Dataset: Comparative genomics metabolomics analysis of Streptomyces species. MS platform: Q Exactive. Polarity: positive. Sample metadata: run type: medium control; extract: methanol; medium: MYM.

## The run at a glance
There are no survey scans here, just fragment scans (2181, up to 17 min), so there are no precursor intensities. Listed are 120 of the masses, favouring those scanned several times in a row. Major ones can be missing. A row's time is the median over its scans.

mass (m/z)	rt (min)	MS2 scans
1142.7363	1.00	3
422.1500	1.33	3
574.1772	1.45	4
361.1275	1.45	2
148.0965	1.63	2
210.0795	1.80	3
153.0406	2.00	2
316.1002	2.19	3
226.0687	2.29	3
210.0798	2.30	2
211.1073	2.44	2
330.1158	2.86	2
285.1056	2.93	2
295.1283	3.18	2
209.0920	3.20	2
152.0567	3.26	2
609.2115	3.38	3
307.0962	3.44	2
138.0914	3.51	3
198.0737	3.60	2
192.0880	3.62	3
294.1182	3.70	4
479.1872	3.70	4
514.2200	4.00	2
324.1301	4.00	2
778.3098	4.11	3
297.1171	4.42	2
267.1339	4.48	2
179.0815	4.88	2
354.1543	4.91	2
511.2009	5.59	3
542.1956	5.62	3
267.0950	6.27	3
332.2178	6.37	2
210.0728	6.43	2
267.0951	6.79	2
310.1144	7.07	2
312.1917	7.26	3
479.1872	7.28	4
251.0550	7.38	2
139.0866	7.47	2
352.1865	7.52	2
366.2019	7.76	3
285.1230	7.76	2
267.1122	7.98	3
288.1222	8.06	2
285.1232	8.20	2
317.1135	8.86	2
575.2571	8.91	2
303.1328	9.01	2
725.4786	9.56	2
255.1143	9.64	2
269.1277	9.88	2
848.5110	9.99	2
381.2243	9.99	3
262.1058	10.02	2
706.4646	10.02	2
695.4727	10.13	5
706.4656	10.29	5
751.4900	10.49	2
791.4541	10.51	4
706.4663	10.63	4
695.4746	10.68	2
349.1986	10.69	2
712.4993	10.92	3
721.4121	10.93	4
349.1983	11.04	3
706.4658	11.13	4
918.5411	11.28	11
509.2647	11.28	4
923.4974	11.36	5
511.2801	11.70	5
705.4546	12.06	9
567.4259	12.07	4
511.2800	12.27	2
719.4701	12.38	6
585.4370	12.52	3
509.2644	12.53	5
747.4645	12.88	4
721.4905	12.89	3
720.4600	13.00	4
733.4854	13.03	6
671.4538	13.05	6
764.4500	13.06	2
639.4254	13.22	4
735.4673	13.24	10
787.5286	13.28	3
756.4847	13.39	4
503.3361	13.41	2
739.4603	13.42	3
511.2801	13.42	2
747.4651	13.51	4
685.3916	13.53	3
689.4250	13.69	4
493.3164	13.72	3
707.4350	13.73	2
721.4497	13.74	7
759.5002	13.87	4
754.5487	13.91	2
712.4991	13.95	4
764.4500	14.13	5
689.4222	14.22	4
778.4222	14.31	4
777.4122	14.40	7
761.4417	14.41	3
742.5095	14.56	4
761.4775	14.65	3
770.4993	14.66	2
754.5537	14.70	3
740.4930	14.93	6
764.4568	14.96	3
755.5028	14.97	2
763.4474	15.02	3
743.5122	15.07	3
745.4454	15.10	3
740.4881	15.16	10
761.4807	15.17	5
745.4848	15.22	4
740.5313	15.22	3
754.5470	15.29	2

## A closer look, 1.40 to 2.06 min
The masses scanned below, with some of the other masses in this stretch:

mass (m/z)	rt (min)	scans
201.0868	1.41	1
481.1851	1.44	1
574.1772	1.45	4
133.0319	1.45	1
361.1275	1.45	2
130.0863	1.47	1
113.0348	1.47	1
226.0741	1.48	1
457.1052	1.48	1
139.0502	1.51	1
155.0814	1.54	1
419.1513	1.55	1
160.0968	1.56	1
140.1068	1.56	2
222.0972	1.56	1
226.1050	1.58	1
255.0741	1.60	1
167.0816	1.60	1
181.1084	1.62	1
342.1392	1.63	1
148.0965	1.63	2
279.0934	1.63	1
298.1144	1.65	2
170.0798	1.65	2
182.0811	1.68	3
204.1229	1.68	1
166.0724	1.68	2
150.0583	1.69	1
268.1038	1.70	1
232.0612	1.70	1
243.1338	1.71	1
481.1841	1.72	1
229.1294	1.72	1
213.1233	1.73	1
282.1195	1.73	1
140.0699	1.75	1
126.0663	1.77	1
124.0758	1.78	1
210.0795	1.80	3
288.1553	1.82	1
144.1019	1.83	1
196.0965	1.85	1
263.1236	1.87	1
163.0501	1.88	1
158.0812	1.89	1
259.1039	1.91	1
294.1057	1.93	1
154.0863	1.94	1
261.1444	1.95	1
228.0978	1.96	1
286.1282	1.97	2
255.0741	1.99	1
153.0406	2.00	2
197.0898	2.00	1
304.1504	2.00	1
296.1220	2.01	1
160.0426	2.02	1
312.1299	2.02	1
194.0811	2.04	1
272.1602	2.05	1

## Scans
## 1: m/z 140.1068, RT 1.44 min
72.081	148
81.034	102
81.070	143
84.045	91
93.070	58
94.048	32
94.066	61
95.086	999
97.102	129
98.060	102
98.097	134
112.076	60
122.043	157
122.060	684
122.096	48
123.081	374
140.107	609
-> Likely formula C8H13NO ([M+H]+, ion C8H14NO+).
Peaks:
- 140.107: precursor
- 123.081: C8H11O+ loss of NH3
- 122.096: C8H12N+ loss of H2O
- 112.076: C6H10NO+ loss of C2H4
- 98.097: C6H12N+ loss of C2H2O
- 98.060: C5H8NO+ loss of C3H6
- 97.102: C7H13+ loss of HNCO
- 95.086: C7H11+ loss of CH3NO
- 94.066: C6H8N+ loss of C2H6O
- 93.070: C7H9+ loss of CH5NO
- 84.045: C4H6NO+ loss of C4H8
- 81.070: C6H9+ loss of C2H5NO
- 81.034: C5H5O+ loss of C3H9N
- 72.081: C4H10N+ loss of C4H4O

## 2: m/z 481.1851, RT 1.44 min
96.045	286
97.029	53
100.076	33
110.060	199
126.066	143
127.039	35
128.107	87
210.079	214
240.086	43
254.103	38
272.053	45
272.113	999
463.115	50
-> Small ions: 128.107 C7H14NO+, 126.066 C5H8N3O+, 110.060 C6H8NO+, 96.045 C5H6NO+. Formula: undetermined. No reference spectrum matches.

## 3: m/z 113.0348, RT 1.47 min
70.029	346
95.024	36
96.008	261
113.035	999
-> Composition C4H5N2O2+; not identified further. Class: Diazines.
Peaks:
- 113.035: precursor
- 96.008: C4H2NO2+ loss of NH3
- 95.024: C4H3N2O+ loss of H2O
- 70.029: C3H4NO+ loss of HNCO

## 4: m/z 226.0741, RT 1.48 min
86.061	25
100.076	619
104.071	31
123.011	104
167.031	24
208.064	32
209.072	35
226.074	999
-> [M+H]+ of C7H15NO5S; best candidate, uncertain: 3-(4-oxidomorpholin-4-ium-4-yl)propane-1-sulfonic acid, O=S(=O)(O)CCC[N+]1([O-])CCOCC1. Class: Organic sulfonic acids and derivatives.
Peaks:
- 226.074: precursor
- 208.064: C7H14NO4S+ loss of H2O
- 123.011: C3H7O3S+
- 104.071: C4H10NO2+
- 100.076: C5H10NO+
- 86.061: C4H8NO+
Chance of each structure for C7H15NO5S [M+H]+:
- 3-(4-oxidomorpholin-4-ium-4-yl)propane-1-sulfonic acid, O=S(=O)(O)CCC[N+]1([O-])CCOCC1, p=56%
- none of these, p=44%

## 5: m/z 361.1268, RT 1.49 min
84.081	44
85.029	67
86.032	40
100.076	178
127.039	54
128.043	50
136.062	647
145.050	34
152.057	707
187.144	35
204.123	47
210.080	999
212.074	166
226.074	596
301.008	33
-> Small ions: 136.062 C5H6N5+, 127.039 C6H7O3+, 100.076 C5H10NO+, 85.029 C4H5O2+. Commonly read as 136.062 (protonated adenine), though other structures fit. Formula: undetermined. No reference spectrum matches.

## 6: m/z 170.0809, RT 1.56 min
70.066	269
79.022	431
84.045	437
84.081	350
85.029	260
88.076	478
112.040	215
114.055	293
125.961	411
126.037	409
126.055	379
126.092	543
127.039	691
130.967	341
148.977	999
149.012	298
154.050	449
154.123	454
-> Tentative composition C8H12NO3+.
Peaks:
- 154.050: C7H8NO3+ loss of CH4
- 127.039: C6H7O3+ loss of C2H5N
- 126.092: C7H12NO+ loss of CO2
- 126.055: C6H8NO2+ loss of C2H4O
- 114.055: C5H8NO2+ loss of C3H4O
- 112.040: C5H6NO2+ loss of C3H6O
- 88.076: C4H10NO+ loss of C4H2O2
- 85.029: C4H5O2+ loss of C4H7NO
- 84.081: C5H10N+ loss of C3H2O3
- 84.045: C4H6NO+ loss of C4H6O2
- 70.066: C4H8N+

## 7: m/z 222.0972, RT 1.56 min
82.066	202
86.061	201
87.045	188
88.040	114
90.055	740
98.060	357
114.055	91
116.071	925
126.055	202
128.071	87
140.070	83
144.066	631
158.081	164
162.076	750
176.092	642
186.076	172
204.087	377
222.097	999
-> Level 3: related to the [M+H]+ ion of a known compound, O=C(O)CC(NCC(O)C(O)CO)C(=O)O, with -O (-15.9949 Da). That gives C8H15NO6 ([M+H]+). The link is tentative.
Peaks:
- 222.097: precursor
- 204.087: C8H14NO5+ loss of H2O
- 186.076: C8H12NO4+ loss of 2 H2O
- 176.092: C7H14NO4+ loss of CH2O2
- 162.076: C6H12NO4+ loss of C2H4O2
- 158.081: C7H12NO3+ loss of CH2O2 + H2O
- 144.066: C6H10NO3+ loss of C2H6O3
- 140.070: C7H10NO2+
- 126.055: C6H8NO2+
- 116.071: C5H10NO2+
- 114.055: C5H8NO2+
- 98.060: C5H8NO+
- 88.040: C3H6NO2+
- 87.045: C4H7O2+
- 86.061: C4H8NO+

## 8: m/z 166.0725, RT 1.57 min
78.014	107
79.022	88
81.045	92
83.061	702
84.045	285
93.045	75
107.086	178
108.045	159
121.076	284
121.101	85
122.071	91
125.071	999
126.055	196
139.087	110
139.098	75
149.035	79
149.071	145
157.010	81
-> Tentative composition C6H8N5O+. A better scan would help confirm this. Some main peaks are unassigned, so the spectrum may be mixed.

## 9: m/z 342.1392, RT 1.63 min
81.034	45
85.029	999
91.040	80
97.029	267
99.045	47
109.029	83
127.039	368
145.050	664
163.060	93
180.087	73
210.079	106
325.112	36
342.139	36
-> Likely formula C12H20O10 ([M+NH4]+, ion C12H24NO10+).
Peaks:
- 342.139: precursor
- 180.087: C6H14NO5+
- 163.060: C6H11O5+
- 145.050: C6H9O4+
- 127.039: C6H7O3+
- 109.029: C6H5O2+
- 99.045: C5H7O2+
- 97.029: C5H5O2+
- 91.040: C3H7O3+
- 85.029: C4H5O2+
- 81.034: C5H5O+
Chance of each structure for C12H20O10 [M+NH4]+:
- OCC1OC(OC2(CO)OC3COC2C3O)C(O)C(O)C1O, p=5%
- OCC1OC(OC2C3COC(O3)C(O)C2O)C(O)C(O)C1O, p=5%
- OCC1OC2OC3C(OC(CO)C(O)C3O)OC2C(O)C1O, p=4%
- none of these, p=86%

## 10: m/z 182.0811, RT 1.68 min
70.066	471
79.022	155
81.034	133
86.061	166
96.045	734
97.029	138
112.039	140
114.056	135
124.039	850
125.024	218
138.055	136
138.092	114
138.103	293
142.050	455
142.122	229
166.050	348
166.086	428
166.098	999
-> Composition C9H12NO3+; not identified further.
Peaks:
- 166.050: C8H8NO3+ loss of CH4
- 142.050: C6H8NO3+ loss of C3H4
- 138.092: C8H12NO+ loss of CO2
- 138.055: C7H8NO2+ loss of C2H4O
- 125.024: C6H5O3+ loss of C3H7N
- 124.039: C6H6NO2+ loss of C3H6O
- 114.056: C5H8NO2+ loss of C4H4O
- 112.039: C5H6NO2+ loss of C4H6O
- 97.029: C5H5O2+ loss of C4H7NO
- 96.045: C5H6NO+ loss of C4H6O2
- 86.061: C4H8NO+ loss of C5H4O2
- 81.034: C5H5O+
- 70.066: C4H8N+

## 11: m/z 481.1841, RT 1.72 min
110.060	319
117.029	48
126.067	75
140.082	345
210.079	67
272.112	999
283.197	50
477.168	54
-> Small ions: 140.082 C6H10N3O+, 126.067 C5H8N3O+, 110.060 C6H8NO+. Formula: undetermined. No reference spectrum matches.

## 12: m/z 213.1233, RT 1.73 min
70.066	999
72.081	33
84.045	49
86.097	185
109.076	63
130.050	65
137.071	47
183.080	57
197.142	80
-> Likely formula C10H16N2O3 ([M+H]+, ion C10H17N2O3+). Class: Carboxylic acids and derivatives.
Peaks:
- 137.071: C7H9N2O+ loss of C3H8O2
- 130.050: C5H8NO3+ loss of C5H9N
- 109.076: C6H9N2+
- 86.097: C5H12N+
- 84.045: C4H6NO+
- 70.066: C4H8N+
Chance of each structure for C10H16N2O3 [M+H]+:
- Pro-Pro, O=C(O)C1CCCN1C(=O)C1CCCN1, p=45%
- none of these, p=55%

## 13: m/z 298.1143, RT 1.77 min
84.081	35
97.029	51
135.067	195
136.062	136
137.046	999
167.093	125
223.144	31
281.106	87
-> Composition C11H16N5O5+; not identified further.
Peaks:
- 137.046: C5H5N4O+
- 136.062: C5H6N5+
- 135.067: C6H7N4+
- 97.029: C5H5O2+

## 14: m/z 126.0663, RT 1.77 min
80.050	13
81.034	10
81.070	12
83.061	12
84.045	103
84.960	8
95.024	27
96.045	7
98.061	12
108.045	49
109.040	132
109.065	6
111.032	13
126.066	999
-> Likely formula C5H7N3O ([M+H]+, ion C5H8N3O+). Class: Diazines.
Peaks:
- 126.066: precursor
- 109.040: C5H5N2O+ loss of NH3
- 95.024: C4H3N2O+ loss of CH5N
- 84.045: C4H6NO+ loss of CH2N2
- 83.061: C4H7N2+ loss of HNCO
Chance of each structure for C5H7N3O [M+H]+:
- 1-Methylcytosine, Cn1ccc(N)nc1=O, p=17%
- 3-Methylcytosine, Cn1c(N)ccnc1=O, p=10%
- 2-amino-1-methylpyrimidin-4-one, Cn1ccc(=O)nc1N, p=10%
- 2-amino-4-hydroxy-6-methylpyrimidine, Cc1cc(O)nc(N)n1, p=7%
- none of these, p=56%

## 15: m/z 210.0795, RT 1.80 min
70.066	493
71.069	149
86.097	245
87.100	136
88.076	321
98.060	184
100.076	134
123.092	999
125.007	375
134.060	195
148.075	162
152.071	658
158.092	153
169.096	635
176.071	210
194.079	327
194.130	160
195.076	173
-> Composition C7H16NO4S+; not identified further. A better scan would help confirm this. Some main peaks are unassigned, so the spectrum may be mixed.

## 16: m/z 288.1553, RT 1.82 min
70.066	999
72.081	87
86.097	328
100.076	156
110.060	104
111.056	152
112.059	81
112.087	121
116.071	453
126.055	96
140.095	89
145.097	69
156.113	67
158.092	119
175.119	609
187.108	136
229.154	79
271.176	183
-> Likely formula C12H21N3O5 ([M+H]+, ion C12H22N3O5+).
Peaks:
- 187.108: C8H15N2O3+
- 158.092: C6H12N3O2+
- 156.113: C7H14N3O+
- 145.097: C6H13N2O2+
- 126.055: C6H8NO2+
- 116.071: C5H10NO2+
- 112.087: C5H10N3+
- 111.056: C5H7N2O+
- 110.060: C6H8NO+
- 100.076: C5H10NO+
- 86.097: C5H12N+
- 72.081: C4H10N+
- 70.066: C4H8N+

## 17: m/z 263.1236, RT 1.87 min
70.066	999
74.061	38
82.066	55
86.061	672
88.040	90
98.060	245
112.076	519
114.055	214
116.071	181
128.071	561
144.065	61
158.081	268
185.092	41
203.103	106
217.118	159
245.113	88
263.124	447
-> Likely formula C10H18N2O6 ([M+H]+, ion C10H19N2O6+). Class: Carboxylic acids and derivatives.
Peaks:
- 263.124: precursor
- 245.113: C10H17N2O5+ loss of H2O
- 217.118: C9H17N2O4+ loss of CH2O2
- 203.103: C8H15N2O4+ loss of C2H4O2
- 185.092: C8H13N2O3+ loss of C2H6O3
- 158.081: C7H12NO3+
- 144.065: C6H10NO3+
- 128.071: C6H10NO2+
- 116.071: C5H10NO2+
- 114.055: C5H8NO2+
- 112.076: C6H10NO+
- 98.060: C5H8NO+
- 88.040: C3H6NO2+
- 86.061: C4H8NO+
- 82.066: C5H8N+
- 70.066: C4H8N+

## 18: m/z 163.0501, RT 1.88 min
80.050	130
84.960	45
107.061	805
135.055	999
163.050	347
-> Composition C8H7N2O2+; not identified further.
Peaks:
- 163.050: precursor
- 135.055: C7H7N2O+ loss of CO
- 107.061: C6H7N2+ loss of C2O2
- 80.050: C5H6N+ loss of C3HNO2

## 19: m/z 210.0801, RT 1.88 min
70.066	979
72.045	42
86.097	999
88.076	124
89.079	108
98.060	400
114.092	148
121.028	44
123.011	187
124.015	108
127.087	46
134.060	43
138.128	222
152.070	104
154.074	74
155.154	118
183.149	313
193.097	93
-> Tentative composition C7H16NO4S+.
Peaks:
- 123.011: C3H7O3S+ loss of C4H9NO
- 114.092: C6H12NO+ loss of CH4O3S
- 98.060: C5H8NO+
- 88.076: C4H10NO+
- 86.097: C5H12N+
- 72.045: C3H6NO+
- 70.066: C4H8N+
Chance of each structure for C7H15NO4S [M+H]+:
- 3[N-Morpholino]propane sulfonic acid, O=S(=O)(O)CCCN1CCOCC1, p=18%
- none of these, p=82%

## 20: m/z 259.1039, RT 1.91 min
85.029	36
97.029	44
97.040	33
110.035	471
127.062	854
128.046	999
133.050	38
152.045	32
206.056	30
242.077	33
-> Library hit: Acadesine; C9H14N4O5; [M+H]+; NC(=O)c1ncn(C2OC(CO)C(O)C2O)c1N. (Nucleosides, nucleotides, and analogues / Imidazole ribonucleosides and ribonucleotides).
Peaks:
- 242.077: C9H12N3O5+ loss of NH3
- 206.056: C9H8N3O3+ loss of 2 H2O + NH3
- 152.045: C6H6N3O2+
- 133.050: C5H9O4+ (piece *C1OC(CO)C(O)C1O)
- 128.046: C4H6N3O2+
- 127.062: C4H7N4O+ (piece *n1cnc(C(N)=O)c1N)
- 110.035: C4H4N3O+
- 97.029: C5H5O2+
- 85.029: C4H5O2+

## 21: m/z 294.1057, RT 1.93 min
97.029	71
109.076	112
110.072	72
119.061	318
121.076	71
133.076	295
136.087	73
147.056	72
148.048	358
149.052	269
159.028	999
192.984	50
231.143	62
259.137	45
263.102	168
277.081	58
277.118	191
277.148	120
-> Mass differences fit C6H10O4 to 148.048. Small ions: 136.087 C7H10N3+, 133.076 C8H9N2+, 121.076 C7H9N2+, 119.061 C7H7N2+, 110.072 C5H8N3+, 109.076 C6H9N2+, 97.029 C5H5O2+. Formula: undetermined. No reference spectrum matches.

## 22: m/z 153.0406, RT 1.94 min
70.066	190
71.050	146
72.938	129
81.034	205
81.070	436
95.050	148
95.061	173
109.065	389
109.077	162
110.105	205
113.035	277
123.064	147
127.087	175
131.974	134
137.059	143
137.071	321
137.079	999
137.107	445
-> Tentative composition C5H5N4O2+. A better scan would help confirm this. Some main peaks are unassigned, so the spectrum may be mixed.

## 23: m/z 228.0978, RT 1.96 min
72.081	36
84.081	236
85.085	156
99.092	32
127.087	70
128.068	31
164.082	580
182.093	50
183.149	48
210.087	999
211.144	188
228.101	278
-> Likely formula C9H13N3O4 ([M+H]+, ion C9H14N3O4+).
Peaks:
- 228.101: precursor
- 210.087: C9H12N3O3+ loss of H2O
- 182.093: C8H12N3O2+ loss of CH2O2
- 164.082: C8H10N3O+ loss of CH2O2 + H2O
- 127.087: C6H11N2O+
- 84.081: C5H10N+

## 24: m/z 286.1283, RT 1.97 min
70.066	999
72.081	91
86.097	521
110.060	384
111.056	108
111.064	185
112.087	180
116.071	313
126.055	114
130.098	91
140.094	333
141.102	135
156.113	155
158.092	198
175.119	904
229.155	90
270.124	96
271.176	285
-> Composition C13H20NO6+; not identified further. A better scan would help confirm this.

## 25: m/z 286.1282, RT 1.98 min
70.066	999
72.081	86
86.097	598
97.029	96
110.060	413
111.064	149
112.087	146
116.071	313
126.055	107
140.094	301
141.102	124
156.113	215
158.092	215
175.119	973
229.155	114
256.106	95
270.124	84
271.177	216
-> Composition C13H20NO6+; not identified further. A better scan would help confirm this.

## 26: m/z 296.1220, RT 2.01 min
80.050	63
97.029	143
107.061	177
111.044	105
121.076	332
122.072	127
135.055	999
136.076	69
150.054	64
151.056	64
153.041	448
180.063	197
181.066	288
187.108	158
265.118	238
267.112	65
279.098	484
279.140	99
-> Small ions: 136.076 C8H10NO+, 122.072 C6H8N3+, 121.076 C7H9N2+, 111.044 C6H7O2+, 107.061 C6H7N2+, 97.029 C5H5O2+, 80.050 C5H6N+. Formula: undetermined. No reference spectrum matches.

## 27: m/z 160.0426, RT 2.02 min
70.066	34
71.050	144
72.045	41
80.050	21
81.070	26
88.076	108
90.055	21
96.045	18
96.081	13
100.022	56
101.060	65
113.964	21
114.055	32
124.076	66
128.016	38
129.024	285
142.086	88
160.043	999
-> Composition C6H10NO2S+; not identified further.
Peaks:
- 160.043: precursor
- 128.016: C5H6NOS+ loss of CH4O
- 114.055: C5H8NO2+ loss of CH2S
- 101.060: C5H9O2+ loss of CHNS
- 100.022: C4H6NS+ loss of C2H4O2
- 96.081: C6H10N+ loss of O2S
- 96.045: C5H6NO+ loss of CH4OS
- 90.055: C3H8NO2+ loss of C3H2S
- 88.076: C4H10NO+ loss of C2OS
- 81.070: C6H9+ loss of HNO2S
- 80.050: C5H6N+ loss of CH4O2S
- 72.045: C3H6NO+ loss of C3H4OS
- 71.050: C4H7O+ loss of C2H3NOS
- 70.066: C4H8N+ loss of C2H2O2S

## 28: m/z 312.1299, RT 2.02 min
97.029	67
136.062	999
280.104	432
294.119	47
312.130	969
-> Likely formula C12H17N5O5 ([M+H]+, ion C12H18N5O5+).
Peaks:
- 312.130: precursor
- 280.104: C11H14N5O4+ loss of CH4O
- 136.062: C5H6N5+
- 97.029: C5H5O2+

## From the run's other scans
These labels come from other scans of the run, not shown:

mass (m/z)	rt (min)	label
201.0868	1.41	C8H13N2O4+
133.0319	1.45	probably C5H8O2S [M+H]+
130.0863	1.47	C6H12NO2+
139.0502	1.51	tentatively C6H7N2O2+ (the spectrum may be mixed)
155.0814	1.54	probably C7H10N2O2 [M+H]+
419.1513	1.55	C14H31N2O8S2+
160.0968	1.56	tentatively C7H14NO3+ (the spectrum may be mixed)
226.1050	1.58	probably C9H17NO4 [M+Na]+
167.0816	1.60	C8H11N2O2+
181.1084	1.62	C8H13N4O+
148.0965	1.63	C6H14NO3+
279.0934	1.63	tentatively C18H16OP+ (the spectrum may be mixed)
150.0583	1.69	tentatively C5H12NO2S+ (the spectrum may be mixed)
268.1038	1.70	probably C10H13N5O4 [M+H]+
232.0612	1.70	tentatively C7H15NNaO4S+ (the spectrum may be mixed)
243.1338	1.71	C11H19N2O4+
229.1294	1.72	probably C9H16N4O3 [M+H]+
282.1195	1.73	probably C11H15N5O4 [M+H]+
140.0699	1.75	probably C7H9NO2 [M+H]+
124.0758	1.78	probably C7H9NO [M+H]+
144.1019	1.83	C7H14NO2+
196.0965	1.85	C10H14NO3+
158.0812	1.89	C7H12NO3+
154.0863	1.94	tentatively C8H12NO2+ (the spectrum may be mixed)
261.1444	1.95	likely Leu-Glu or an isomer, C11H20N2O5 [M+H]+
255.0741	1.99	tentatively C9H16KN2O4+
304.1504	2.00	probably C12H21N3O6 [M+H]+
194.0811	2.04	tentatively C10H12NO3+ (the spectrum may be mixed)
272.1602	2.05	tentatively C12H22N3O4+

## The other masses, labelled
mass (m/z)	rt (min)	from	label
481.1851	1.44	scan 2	no label
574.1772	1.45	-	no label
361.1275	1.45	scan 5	no label
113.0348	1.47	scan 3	C4H5N2O2+
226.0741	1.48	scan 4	tentatively 3-(4-oxidomorpholin-4-ium-4-yl)propane-1-sulfonic acid, C7H15NO5S [M+H]+
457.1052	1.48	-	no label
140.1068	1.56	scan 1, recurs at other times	probably C8H13NO [M+H]+ (perhaps background, or a peak's tail)
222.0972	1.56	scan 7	probably C8H15NO6 [M+H]+
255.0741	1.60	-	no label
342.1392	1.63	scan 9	probably C12H20O10 [M+NH4]+
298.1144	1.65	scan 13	C11H16N5O5+
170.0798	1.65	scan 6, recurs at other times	tentatively C8H12NO3+ (perhaps background, or a peak's tail)
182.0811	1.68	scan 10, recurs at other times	C9H12NO3+ (perhaps background, or a peak's tail)
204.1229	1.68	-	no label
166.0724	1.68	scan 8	tentatively C6H8N5O+ (the spectrum may be mixed)
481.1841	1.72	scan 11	no label
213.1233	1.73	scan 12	probably C10H16N2O3 [M+H]+
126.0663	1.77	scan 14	probably C5H7N3O [M+H]+
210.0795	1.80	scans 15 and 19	probably C7H16NO4S+ (the spectrum may be mixed)
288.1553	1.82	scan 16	probably C12H21N3O5 [M+H]+
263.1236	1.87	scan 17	probably C10H18N2O6 [M+H]+
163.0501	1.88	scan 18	C8H7N2O2+
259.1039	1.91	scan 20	putatively Acadesine, C9H14N4O5 [M+H]+
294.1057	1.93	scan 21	no label
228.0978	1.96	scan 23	probably C9H13N3O4 [M+H]+
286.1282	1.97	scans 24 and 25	probably C13H20NO6+
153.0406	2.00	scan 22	tentatively C5H5N4O2+ (the spectrum may be mixed)
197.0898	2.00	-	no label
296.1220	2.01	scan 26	no label
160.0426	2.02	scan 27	C6H10NO2S+
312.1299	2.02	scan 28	probably C12H17N5O5 [M+H]+